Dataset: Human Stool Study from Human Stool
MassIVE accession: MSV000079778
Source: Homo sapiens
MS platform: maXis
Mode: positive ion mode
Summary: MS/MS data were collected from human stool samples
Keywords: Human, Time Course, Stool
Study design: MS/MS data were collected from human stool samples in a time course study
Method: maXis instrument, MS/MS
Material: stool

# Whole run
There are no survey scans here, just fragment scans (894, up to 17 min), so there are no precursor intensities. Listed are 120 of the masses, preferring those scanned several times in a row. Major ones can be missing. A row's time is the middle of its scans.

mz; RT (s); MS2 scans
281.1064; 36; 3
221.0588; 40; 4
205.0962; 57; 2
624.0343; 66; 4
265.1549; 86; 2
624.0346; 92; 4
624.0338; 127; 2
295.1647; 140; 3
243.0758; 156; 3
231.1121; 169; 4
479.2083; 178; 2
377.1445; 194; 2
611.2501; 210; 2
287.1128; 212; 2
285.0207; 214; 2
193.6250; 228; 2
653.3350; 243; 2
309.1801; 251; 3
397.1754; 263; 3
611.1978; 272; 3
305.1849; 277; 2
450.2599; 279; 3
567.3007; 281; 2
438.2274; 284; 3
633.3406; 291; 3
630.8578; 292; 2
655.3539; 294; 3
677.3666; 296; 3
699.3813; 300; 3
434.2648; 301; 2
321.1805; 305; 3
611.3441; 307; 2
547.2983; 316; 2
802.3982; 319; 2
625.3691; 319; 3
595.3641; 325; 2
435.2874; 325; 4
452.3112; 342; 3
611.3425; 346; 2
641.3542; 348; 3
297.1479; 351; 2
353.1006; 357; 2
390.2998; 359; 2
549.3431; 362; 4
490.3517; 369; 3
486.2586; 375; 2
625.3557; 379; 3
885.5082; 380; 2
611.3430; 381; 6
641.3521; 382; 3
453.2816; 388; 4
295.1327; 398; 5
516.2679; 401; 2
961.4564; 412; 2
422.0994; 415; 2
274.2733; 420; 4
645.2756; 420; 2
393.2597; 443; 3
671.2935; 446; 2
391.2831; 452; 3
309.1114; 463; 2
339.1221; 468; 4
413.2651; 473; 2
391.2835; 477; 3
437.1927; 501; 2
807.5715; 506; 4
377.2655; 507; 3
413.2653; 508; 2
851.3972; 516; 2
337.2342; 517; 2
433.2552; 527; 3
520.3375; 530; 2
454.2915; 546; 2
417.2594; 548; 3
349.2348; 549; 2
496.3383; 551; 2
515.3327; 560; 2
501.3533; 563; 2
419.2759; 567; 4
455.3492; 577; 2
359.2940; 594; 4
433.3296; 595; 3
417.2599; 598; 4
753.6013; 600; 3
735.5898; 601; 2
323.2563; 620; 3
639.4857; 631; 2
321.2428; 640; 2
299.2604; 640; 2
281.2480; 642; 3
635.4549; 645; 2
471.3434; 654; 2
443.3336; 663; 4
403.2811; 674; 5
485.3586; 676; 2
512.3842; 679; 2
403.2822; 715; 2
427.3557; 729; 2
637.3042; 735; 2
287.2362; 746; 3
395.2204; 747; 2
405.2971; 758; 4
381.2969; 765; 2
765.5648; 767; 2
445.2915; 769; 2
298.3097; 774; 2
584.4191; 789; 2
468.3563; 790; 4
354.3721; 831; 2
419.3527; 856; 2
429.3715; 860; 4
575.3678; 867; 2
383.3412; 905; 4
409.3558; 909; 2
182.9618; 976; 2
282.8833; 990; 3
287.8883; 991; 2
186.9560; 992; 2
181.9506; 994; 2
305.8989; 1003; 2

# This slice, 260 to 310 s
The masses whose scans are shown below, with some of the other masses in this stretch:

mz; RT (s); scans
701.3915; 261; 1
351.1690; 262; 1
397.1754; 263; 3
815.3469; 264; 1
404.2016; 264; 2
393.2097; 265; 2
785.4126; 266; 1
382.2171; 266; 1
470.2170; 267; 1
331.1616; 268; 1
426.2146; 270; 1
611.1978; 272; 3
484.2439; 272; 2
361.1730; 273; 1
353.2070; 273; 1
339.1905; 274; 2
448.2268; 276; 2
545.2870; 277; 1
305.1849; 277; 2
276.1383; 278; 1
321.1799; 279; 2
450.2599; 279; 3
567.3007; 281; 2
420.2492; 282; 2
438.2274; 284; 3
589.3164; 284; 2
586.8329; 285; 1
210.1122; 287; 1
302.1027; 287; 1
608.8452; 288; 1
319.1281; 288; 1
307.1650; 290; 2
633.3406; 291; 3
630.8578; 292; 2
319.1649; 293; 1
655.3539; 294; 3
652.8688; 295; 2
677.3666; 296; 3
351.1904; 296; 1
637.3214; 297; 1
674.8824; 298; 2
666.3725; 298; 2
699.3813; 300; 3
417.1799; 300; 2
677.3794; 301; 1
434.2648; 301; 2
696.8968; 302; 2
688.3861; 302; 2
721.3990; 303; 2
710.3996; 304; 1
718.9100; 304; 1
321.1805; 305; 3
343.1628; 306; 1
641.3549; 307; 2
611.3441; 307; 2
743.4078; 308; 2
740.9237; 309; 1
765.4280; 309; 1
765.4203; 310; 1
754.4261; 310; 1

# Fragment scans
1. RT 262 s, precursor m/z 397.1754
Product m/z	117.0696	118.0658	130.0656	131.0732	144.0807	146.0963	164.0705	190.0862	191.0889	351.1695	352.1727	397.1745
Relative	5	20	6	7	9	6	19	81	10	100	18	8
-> C22H24N2O5, seen as [M+H]+. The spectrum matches Benazeprilat, O=C(O)CN1C(=O)C(NC(CCc2ccccc2)C(=O)O)CCc2ccccc21 (MSI level 2). Compound class: Carboxylic acids and derivatives.
Assigned peaks: 117.0696 C9H9+; 118.0658 C8H8N+; 130.0656 C9H8N+; 144.0807 C10H10N+; 146.0963 C10H12N+; 164.0705 C9H10NO2+; 190.0862 C11H12NO2+; 351.1695 C21H23N2O3+ (CH2O2 lost); 397.1745 C22H25N2O5+ precursor

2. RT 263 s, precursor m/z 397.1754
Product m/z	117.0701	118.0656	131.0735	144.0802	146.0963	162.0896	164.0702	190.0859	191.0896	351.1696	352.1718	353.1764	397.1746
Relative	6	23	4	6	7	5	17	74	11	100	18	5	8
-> Neutral formula C22H24N2O5 ([M+H]+); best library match Benazeprilat, SMILES O=C(O)CN1C(=O)C(NC(CCc2ccccc2)C(=O)O)CCc2ccccc21.
Assigned peaks: 117.0701 C9H9+; 118.0656 C8H8N+; 144.0802 C10H10N+; 146.0963 C10H12N+; 164.0702 C9H10NO2+; 190.0859 C11H12NO2+; 351.1696 C21H23N2O3+ (CH2O2 lost); 397.1746 C22H25N2O5+ precursor

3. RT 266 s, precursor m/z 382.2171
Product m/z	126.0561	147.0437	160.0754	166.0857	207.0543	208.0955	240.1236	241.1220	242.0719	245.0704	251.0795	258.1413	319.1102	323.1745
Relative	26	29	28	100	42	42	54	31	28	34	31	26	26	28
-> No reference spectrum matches. No confident formula.

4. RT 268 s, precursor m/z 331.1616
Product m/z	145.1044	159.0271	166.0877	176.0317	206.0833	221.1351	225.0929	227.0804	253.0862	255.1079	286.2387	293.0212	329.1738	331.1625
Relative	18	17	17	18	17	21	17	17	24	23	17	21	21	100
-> Ion formula probably C16H24N2NaO4+. This ion alone may not settle the call.

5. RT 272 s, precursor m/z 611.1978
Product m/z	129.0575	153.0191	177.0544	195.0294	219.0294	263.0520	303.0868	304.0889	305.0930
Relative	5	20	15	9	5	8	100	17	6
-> [M+H]+ of C28H34O15; a weak lead is Hesperidin, COc1ccc(C2CC(=O)c3c(O)cc(OC4OC(COC5OC(C)C(O)C(O)C5O)C(O)C(O)C4O)cc3O2)cc1O or something close to it. Confidence 0.51. Likely class: Flavonoids.
Assigned peaks: 153.0191 C7H5O4+; 177.0544 C10H9O3+; 195.0294 C9H7O5+; 219.0294 C11H7O5+; 303.0868 C16H15O6+

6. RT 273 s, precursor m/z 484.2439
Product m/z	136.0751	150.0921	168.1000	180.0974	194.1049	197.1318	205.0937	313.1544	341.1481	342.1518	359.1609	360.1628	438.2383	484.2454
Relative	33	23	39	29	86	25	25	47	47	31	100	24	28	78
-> Ion formula probably C26H34N3O6+. A better scan would help confirm this. Confidence 0.90.
Assigned peaks: 136.0751 C8H10NO+; 150.0921 C9H12NO+; 180.0974 C5H14N3O4+; 194.1049 C10H14N2O2+•; 197.1318 C15H17+; 313.1544 C18H21N2O3+ (C8H13NO3 lost); 359.1609 C19H23N2O5+ (C7H11NO lost); 438.2383 C25H32N3O4+ (CH2O2 lost); 484.2454 C26H34N3O6+ precursor

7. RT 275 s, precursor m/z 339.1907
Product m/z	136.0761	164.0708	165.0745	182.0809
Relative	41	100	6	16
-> Ion formula probably C17H27N2O5+. This ion alone may not settle the call. Confidence 0.79.
Assigned peaks: 136.0761 C8H10NO+; 164.0708 C9H10NO2+ (C8H17NO3 lost); 182.0809 C9H12NO3+ (C8H15NO2 lost)

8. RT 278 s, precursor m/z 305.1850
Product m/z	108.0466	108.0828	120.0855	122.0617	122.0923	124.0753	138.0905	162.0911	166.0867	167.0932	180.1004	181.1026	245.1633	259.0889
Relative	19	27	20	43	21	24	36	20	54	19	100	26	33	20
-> Ion formula probably C17H25N2O3+.

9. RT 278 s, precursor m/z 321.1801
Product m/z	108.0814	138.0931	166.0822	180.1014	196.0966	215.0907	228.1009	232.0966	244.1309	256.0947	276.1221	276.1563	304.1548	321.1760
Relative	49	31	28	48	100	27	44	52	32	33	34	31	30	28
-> Ion C17H25N2O4+, likely [M+H]+ of C17H24N2O4; structure open.

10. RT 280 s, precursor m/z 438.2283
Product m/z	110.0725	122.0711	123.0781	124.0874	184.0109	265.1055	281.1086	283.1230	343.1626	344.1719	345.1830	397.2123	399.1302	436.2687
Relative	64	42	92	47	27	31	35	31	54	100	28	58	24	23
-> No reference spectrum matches. No confident formula. By mass alone: 122.0711 C6H8N3+.

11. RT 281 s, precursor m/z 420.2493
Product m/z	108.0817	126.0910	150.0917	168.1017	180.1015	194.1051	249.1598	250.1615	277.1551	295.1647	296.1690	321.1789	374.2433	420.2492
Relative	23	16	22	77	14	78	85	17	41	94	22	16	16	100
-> Ion formula probably C22H34N3O5+. Confidence 0.75.
Assigned peaks: 108.0817 C7H10N+; 126.0910 C7H12NO+; 150.0917 C9H12NO+; 168.1017 C9H14NO2+; 180.1015 C10H14NO2+; 194.1051 C10H14N2O2+•; 249.1598 C14H21N2O2+ (C8H13NO3 lost); 277.1551 C15H21N2O3+ (C7H13NO2 lost); 295.1647 C15H23N2O4+ (C7H11NO lost); 374.2433 C21H32N3O3+ (CH2O2 lost); 420.2492 C22H34N3O5+ precursor

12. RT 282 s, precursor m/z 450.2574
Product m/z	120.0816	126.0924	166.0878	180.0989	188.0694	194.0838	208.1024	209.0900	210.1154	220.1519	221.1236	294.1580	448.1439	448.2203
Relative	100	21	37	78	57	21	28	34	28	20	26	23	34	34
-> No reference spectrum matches. No confident formula.

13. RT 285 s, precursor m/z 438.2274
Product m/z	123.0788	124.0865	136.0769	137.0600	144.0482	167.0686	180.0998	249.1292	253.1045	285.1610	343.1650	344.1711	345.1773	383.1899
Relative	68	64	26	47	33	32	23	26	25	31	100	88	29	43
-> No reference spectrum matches. No confident formula. By mass alone: 137.0600 C8H9O2+, 124.0865 C6H10N3+.

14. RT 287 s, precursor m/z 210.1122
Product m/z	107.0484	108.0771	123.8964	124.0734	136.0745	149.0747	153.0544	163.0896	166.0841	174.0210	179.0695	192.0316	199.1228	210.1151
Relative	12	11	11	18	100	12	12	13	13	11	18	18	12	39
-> Composition C11H16NO3+; not identified further. A better scan would help confirm this.

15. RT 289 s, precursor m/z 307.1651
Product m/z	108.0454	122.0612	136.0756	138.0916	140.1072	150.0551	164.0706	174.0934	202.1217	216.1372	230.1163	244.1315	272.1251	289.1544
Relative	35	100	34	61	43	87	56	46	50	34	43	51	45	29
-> Composition C16H23N2O4+; not identified further. Confidence 0.96.
Assigned peaks: 136.0756 C8H10NO+ (C8H13NO3 lost); 138.0916 C8H12NO+ (C8H11NO3 lost); 140.1072 C8H14NO+ (C8H9NO3 lost); 150.0551 C8H8NO2+ (C8H15NO2 lost); 164.0706 C9H10NO2+ (C7H13NO2 lost); 202.1217 C13H16NO+ (C3H7NO3 lost); 216.1372 C14H18NO+ (C2H5NO3 lost); 289.1544 C16H21N2O3+ (H2O lost)

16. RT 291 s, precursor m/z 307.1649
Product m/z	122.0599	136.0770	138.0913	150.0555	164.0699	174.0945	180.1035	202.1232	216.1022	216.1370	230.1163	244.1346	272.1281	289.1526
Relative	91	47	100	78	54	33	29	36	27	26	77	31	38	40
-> Composition C16H23N2O4+; not identified further. Confidence 0.96.
Assigned peaks: 122.0599 C7H8NO+ (C9H15NO3 lost); 138.0913 C8H12NO+ (C8H11NO3 lost); 150.0555 C8H8NO2+ (C8H15NO2 lost); 164.0699 C9H10NO2+ (C7H13NO2 lost); 202.1232 C13H16NO+ (C3H7NO3 lost); 216.1022 C13H14NO2+ (C3H9NO2 lost); 272.1281 C16H18NO3+ (H2O + NH3 lost)

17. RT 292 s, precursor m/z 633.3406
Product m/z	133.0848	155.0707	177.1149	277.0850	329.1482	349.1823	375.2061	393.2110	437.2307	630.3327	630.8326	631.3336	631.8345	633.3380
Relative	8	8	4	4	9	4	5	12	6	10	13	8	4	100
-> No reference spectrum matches. No confident formula. By mass alone: 155.0707 C8H11O3+.

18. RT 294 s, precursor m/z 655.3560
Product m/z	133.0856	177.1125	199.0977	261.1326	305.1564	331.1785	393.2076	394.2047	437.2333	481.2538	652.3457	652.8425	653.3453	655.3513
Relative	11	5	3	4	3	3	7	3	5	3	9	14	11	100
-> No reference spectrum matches. No confident formula. By mass alone: 133.0856 C6H13O3+.

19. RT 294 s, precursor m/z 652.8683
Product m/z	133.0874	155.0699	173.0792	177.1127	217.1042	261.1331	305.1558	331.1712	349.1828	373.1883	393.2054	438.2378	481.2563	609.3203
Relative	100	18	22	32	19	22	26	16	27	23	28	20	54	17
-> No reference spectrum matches. No confident formula. By mass alone: 155.0699 C8H11O3+.

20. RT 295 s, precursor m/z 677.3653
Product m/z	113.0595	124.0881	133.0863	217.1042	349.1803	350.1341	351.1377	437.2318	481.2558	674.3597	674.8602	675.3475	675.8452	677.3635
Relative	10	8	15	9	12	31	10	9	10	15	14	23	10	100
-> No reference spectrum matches. No confident formula. By mass alone: 133.0863 C6H13O3+, 113.0595 C6H9O2+.

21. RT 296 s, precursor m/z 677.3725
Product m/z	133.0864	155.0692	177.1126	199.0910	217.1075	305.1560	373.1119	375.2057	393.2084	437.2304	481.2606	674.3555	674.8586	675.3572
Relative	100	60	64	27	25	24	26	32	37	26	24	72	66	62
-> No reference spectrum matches. No confident formula.

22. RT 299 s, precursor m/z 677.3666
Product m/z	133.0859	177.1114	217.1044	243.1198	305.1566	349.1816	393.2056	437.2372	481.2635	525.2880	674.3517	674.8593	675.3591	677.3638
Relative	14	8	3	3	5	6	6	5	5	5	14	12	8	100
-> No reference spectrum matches. No confident formula. By mass alone: 133.0859 C6H13O3+.

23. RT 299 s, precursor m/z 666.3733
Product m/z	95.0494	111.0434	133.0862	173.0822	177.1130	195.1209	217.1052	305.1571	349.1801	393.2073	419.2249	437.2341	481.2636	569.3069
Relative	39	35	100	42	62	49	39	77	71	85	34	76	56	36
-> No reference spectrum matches. No confident formula. By mass alone: 173.0822 C9H9N4+, 133.0862 C6H13O3+, 95.0494 C6H7O+.

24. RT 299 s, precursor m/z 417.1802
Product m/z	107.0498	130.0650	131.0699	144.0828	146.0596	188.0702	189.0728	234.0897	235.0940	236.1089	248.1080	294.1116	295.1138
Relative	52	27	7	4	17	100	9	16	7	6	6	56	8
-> Ion C25H25N2O4+, likely [M+H]+ of C25H24N2O4; structure open. Confidence 0.99.
Assigned peaks: 107.0498 C7H7O+; 130.0650 C9H8N+; 146.0596 C9H8NO+; 188.0702 C11H10NO2+; 294.1116 C18H16NO3+ (C7H9NO lost)

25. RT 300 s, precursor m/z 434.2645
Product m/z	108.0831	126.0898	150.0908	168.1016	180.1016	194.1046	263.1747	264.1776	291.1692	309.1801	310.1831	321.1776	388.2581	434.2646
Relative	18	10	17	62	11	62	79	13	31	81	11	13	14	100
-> Composition C23H36N3O5+; not identified further. Confidence 0.94.
Assigned peaks: 150.0908 C9H12NO+; 168.1016 C9H14NO2+; 180.1016 C10H14NO2+; 194.1046 C10H14N2O2+•; 263.1747 C15H23N2O2+ (C8H13NO3 lost); 309.1801 C16H25N2O4+ (C7H11NO lost); 388.2581 C22H34N3O3+ (CH2O2 lost); 434.2646 C23H36N3O5+ precursor

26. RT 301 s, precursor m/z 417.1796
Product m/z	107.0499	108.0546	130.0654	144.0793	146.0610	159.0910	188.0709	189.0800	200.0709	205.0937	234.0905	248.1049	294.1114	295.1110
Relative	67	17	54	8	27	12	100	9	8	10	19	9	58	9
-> Ion C25H25N2O4+, likely [M+H]+ of C25H24N2O4; structure open. Confidence 0.96.
Assigned peaks: 107.0499 C7H7O+; 130.0654 C9H8N+; 159.0910 C10H11N2+; 188.0709 C11H10NO2+; 200.0709 C12H10NO2+; 234.0905 C16H12NO+ (C9H13NO3 lost); 294.1114 C18H16NO3+ (C7H9NO lost); 295.1110 C22H15O+ (C3H10N2O3 lost)

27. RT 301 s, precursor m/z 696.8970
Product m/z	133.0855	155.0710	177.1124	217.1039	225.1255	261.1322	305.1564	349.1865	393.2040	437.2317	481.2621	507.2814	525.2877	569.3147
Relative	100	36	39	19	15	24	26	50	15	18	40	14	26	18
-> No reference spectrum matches. No confident formula. By mass alone: 133.0855 C6H13O3+.

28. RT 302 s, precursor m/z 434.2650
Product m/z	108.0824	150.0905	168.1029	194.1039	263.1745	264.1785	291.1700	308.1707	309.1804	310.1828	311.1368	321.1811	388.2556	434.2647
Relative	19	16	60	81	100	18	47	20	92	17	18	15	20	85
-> Ion formula probably C23H36N3O5+. A better scan would help confirm this. Confidence 0.60.
Assigned peaks: 150.0905 C9H12NO+; 263.1745 C15H23N2O2+ (C8H13NO3 lost); 291.1700 C16H23N2O3+ (C7H13NO2 lost); 309.1804 C16H25N2O4+ (C7H11NO lost); 321.1811 C17H25N2O4+ (C6H11NO lost); 434.2647 C23H36N3O5+ precursor

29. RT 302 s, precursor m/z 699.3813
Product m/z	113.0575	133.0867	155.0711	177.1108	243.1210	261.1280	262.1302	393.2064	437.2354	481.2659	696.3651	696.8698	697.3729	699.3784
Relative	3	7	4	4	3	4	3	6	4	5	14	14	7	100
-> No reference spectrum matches. No confident formula.

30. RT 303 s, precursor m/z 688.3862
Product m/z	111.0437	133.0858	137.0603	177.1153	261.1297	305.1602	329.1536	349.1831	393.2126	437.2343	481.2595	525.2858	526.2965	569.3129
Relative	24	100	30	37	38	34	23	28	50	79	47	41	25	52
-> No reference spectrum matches. No confident formula. By mass alone: 133.0858 C6H13O3+, 111.0437 C6H7O2+.

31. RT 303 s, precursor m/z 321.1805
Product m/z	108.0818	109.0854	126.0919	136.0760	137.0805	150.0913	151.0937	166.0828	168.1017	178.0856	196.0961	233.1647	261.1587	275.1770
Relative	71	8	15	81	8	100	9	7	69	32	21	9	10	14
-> Ion C17H25N2O4+, likely [M+H]+ of C17H24N2O4; structure open. Confidence 0.89.
Assigned peaks: 126.0919 C7H12NO+ (C10H13NO3 lost); 136.0760 C8H10NO+ (C9H15NO3 lost); 150.0913 C9H12NO+ (C8H13NO3 lost); 168.1017 C9H14NO2+ (C8H11NO2 lost); 178.0856 C10H12NO2+ (C7H13NO2 lost); 196.0961 C10H14NO3+ (C7H11NO lost); 233.1647 C14H21N2O+ (C3H4O3 lost); 261.1587 C15H21N2O2+ (C2H4O2 lost)

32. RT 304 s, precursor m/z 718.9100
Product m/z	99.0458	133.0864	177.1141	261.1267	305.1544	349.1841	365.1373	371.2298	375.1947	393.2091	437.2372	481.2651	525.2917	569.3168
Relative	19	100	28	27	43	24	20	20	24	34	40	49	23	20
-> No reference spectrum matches. No confident formula.

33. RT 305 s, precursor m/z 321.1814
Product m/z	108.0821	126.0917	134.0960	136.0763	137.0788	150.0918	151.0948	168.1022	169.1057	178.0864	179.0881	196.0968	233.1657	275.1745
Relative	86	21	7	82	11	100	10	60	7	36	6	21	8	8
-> Ion C17H25N2O4+, likely [M+H]+ of C17H24N2O4; structure open. Confidence 0.90.
Assigned peaks: 126.0917 C7H12NO+ (C10H13NO3 lost); 134.0960 C9H12N+ (C8H13NO4 lost); 136.0763 C8H10NO+ (C9H15NO3 lost); 150.0918 C9H12NO+ (C8H13NO3 lost); 168.1022 C9H14NO2+ (C8H11NO2 lost); 178.0864 C10H12NO2+ (C7H13NO2 lost); 196.0968 C10H14NO3+ (C7H11NO lost); 233.1657 C14H21N2O+ (C3H4O3 lost); 275.1745 C16H23N2O2+ (CH2O2 lost)

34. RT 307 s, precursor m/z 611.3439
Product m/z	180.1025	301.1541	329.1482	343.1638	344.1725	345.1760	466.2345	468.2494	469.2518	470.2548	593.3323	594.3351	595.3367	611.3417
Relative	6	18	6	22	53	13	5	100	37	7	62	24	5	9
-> Ion C33H47N4O7+, likely [M+H]+ of C33H46N4O7; structure open. Confidence 0.99. Likely class: Tetrapyrroles and derivatives.
Assigned peaks: 180.1025 C10H14NO2+; 301.1541 C17H21N2O3+; 344.1725 C19H24N2O4+•; 468.2494 C26H34N3O5+ (C7H13NO2 lost); 593.3323 C33H45N4O6+ (H2O lost); 611.3417 C33H47N4O7+ precursor
Candidates for C33H46N4O7 [M+H]+, with the chance of each: 0.06 CCC1C(C=C2NC(Cc3[nH]c(CC4NC(=O)C(C(C)O)=C4C)c(C)c3CCC(=O)O)=C(CCC(=O)O)C2C)NC(=O)C1C; 0.06 CC=C1C(O)NC(Cc2[nH]c(C=c3[nH]c(=C(O)C4NC(=O)C(C)C4CC)c(C)c3CCC(=O)O)c(CCC(=O)O)c2C)C1C; 0.88 other

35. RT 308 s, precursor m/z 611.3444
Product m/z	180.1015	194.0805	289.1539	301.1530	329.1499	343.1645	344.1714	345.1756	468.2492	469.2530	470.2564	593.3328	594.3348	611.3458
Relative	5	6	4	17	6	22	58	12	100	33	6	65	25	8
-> Ion C33H47N4O7+, likely [M+H]+ of C33H46N4O7; structure open. Confidence 0.99.
Assigned peaks: 180.1015 C10H14NO2+; 194.0805 C10H12NO3+; 289.1539 C16H21N2O3+; 329.1499 C18H21N2O4+; 343.1645 C19H23N2O4+; 468.2492 C26H34N3O5+ (C7H13NO2 lost); 593.3328 C33H45N4O6+ (H2O lost); 611.3458 C33H47N4O7+ precursor
Candidates for C33H46N4O7 [M+H]+, with the chance of each: 0.06 CCC1C(C=C2NC(Cc3[nH]c(CC4NC(=O)C(C(C)O)=C4C)c(C)c3CCC(=O)O)=C(CCC(=O)O)C2C)NC(=O)C1C; 0.06 CC=C1C(O)NC(Cc2[nH]c(C=c3[nH]c(=C(O)C4NC(=O)C(C)C4CC)c(C)c3CCC(=O)O)c(CCC(=O)O)c2C)C1C; 0.88 other

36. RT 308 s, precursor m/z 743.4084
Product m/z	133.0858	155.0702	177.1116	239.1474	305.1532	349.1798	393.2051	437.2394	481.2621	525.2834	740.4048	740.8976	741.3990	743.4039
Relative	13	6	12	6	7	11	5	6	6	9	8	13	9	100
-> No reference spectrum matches. No confident formula. By mass alone: 155.0702 C8H11O3+, 133.0858 C6H13O3+.

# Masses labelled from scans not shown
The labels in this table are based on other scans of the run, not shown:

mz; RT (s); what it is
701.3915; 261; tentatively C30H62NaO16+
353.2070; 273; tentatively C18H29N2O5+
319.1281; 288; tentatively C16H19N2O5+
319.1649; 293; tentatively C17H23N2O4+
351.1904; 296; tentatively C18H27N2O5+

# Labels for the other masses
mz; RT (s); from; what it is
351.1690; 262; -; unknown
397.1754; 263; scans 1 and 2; putatively Benazeprilat, C22H24N2O5 [M+H]+
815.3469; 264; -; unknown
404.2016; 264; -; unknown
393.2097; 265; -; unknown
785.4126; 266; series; likely an ethoxylated polymer, one of a series 44.026 Da apart in neutral mass
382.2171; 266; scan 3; unknown
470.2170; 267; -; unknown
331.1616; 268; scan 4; tentatively C16H24N2NaO4+
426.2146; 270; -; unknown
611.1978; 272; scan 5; tentatively Hesperidin or an isomer, C28H34O15 [M+H]+
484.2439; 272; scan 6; tentatively C26H34N3O6+
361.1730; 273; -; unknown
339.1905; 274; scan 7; tentatively C17H27N2O5+
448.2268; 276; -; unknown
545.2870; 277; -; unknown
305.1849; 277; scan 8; tentatively C17H25N2O3+
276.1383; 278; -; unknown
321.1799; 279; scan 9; probably C17H24N2O4 [M+H]+
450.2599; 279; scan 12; unknown
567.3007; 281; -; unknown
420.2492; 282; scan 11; tentatively C22H34N3O5+
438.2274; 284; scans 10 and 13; unknown
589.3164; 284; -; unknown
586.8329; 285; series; likely an ethoxylated polymer, one of a series 44.026 Da apart in neutral mass
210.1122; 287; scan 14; probably C11H16NO3+
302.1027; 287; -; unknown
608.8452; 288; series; likely an ethoxylated polymer, one of a series 44.026 Da apart in neutral mass
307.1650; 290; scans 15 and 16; C16H23N2O4+
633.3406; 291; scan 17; unknown
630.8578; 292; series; likely an ethoxylated polymer, one of a series 44.026 Da apart in neutral mass
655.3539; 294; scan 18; unknown
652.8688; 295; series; likely an ethoxylated polymer, one of a series 44.026 Da apart in neutral mass
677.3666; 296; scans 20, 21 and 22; unknown
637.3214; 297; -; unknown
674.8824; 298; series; likely an ethoxylated polymer, one of a series 44.026 Da apart in neutral mass
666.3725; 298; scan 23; unknown
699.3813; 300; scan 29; unknown
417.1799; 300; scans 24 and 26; probably C25H24N2O4 [M+H]+
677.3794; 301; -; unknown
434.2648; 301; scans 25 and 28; C23H36N3O5+
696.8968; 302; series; likely an ethoxylated polymer, one of a series 44.026 Da apart in neutral mass
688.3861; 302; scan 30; unknown
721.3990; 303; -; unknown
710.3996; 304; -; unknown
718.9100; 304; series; likely an ethoxylated polymer, one of a series 44.026 Da apart in neutral mass
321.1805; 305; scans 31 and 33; probably C17H24N2O4 [M+H]+
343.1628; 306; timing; probably [M+Na]+ of the molecule that gives 321.1805 (C17H24N2O4)
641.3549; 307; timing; probably [2M+H]+ of the molecule that gives 321.1805 (C17H24N2O4)
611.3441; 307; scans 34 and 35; probably C33H46N4O7 [M+H]+
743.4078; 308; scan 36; unknown
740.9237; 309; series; likely an ethoxylated polymer, one of a series 44.026 Da apart in neutral mass
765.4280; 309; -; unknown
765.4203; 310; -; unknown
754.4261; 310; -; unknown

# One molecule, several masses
- At 305 s, 3 masses probably come from one molecule, C17H24N2O4: 321.1805 [M+H]+, 343.1628 [M+Na]+ and 641.3549 [2M+H]+.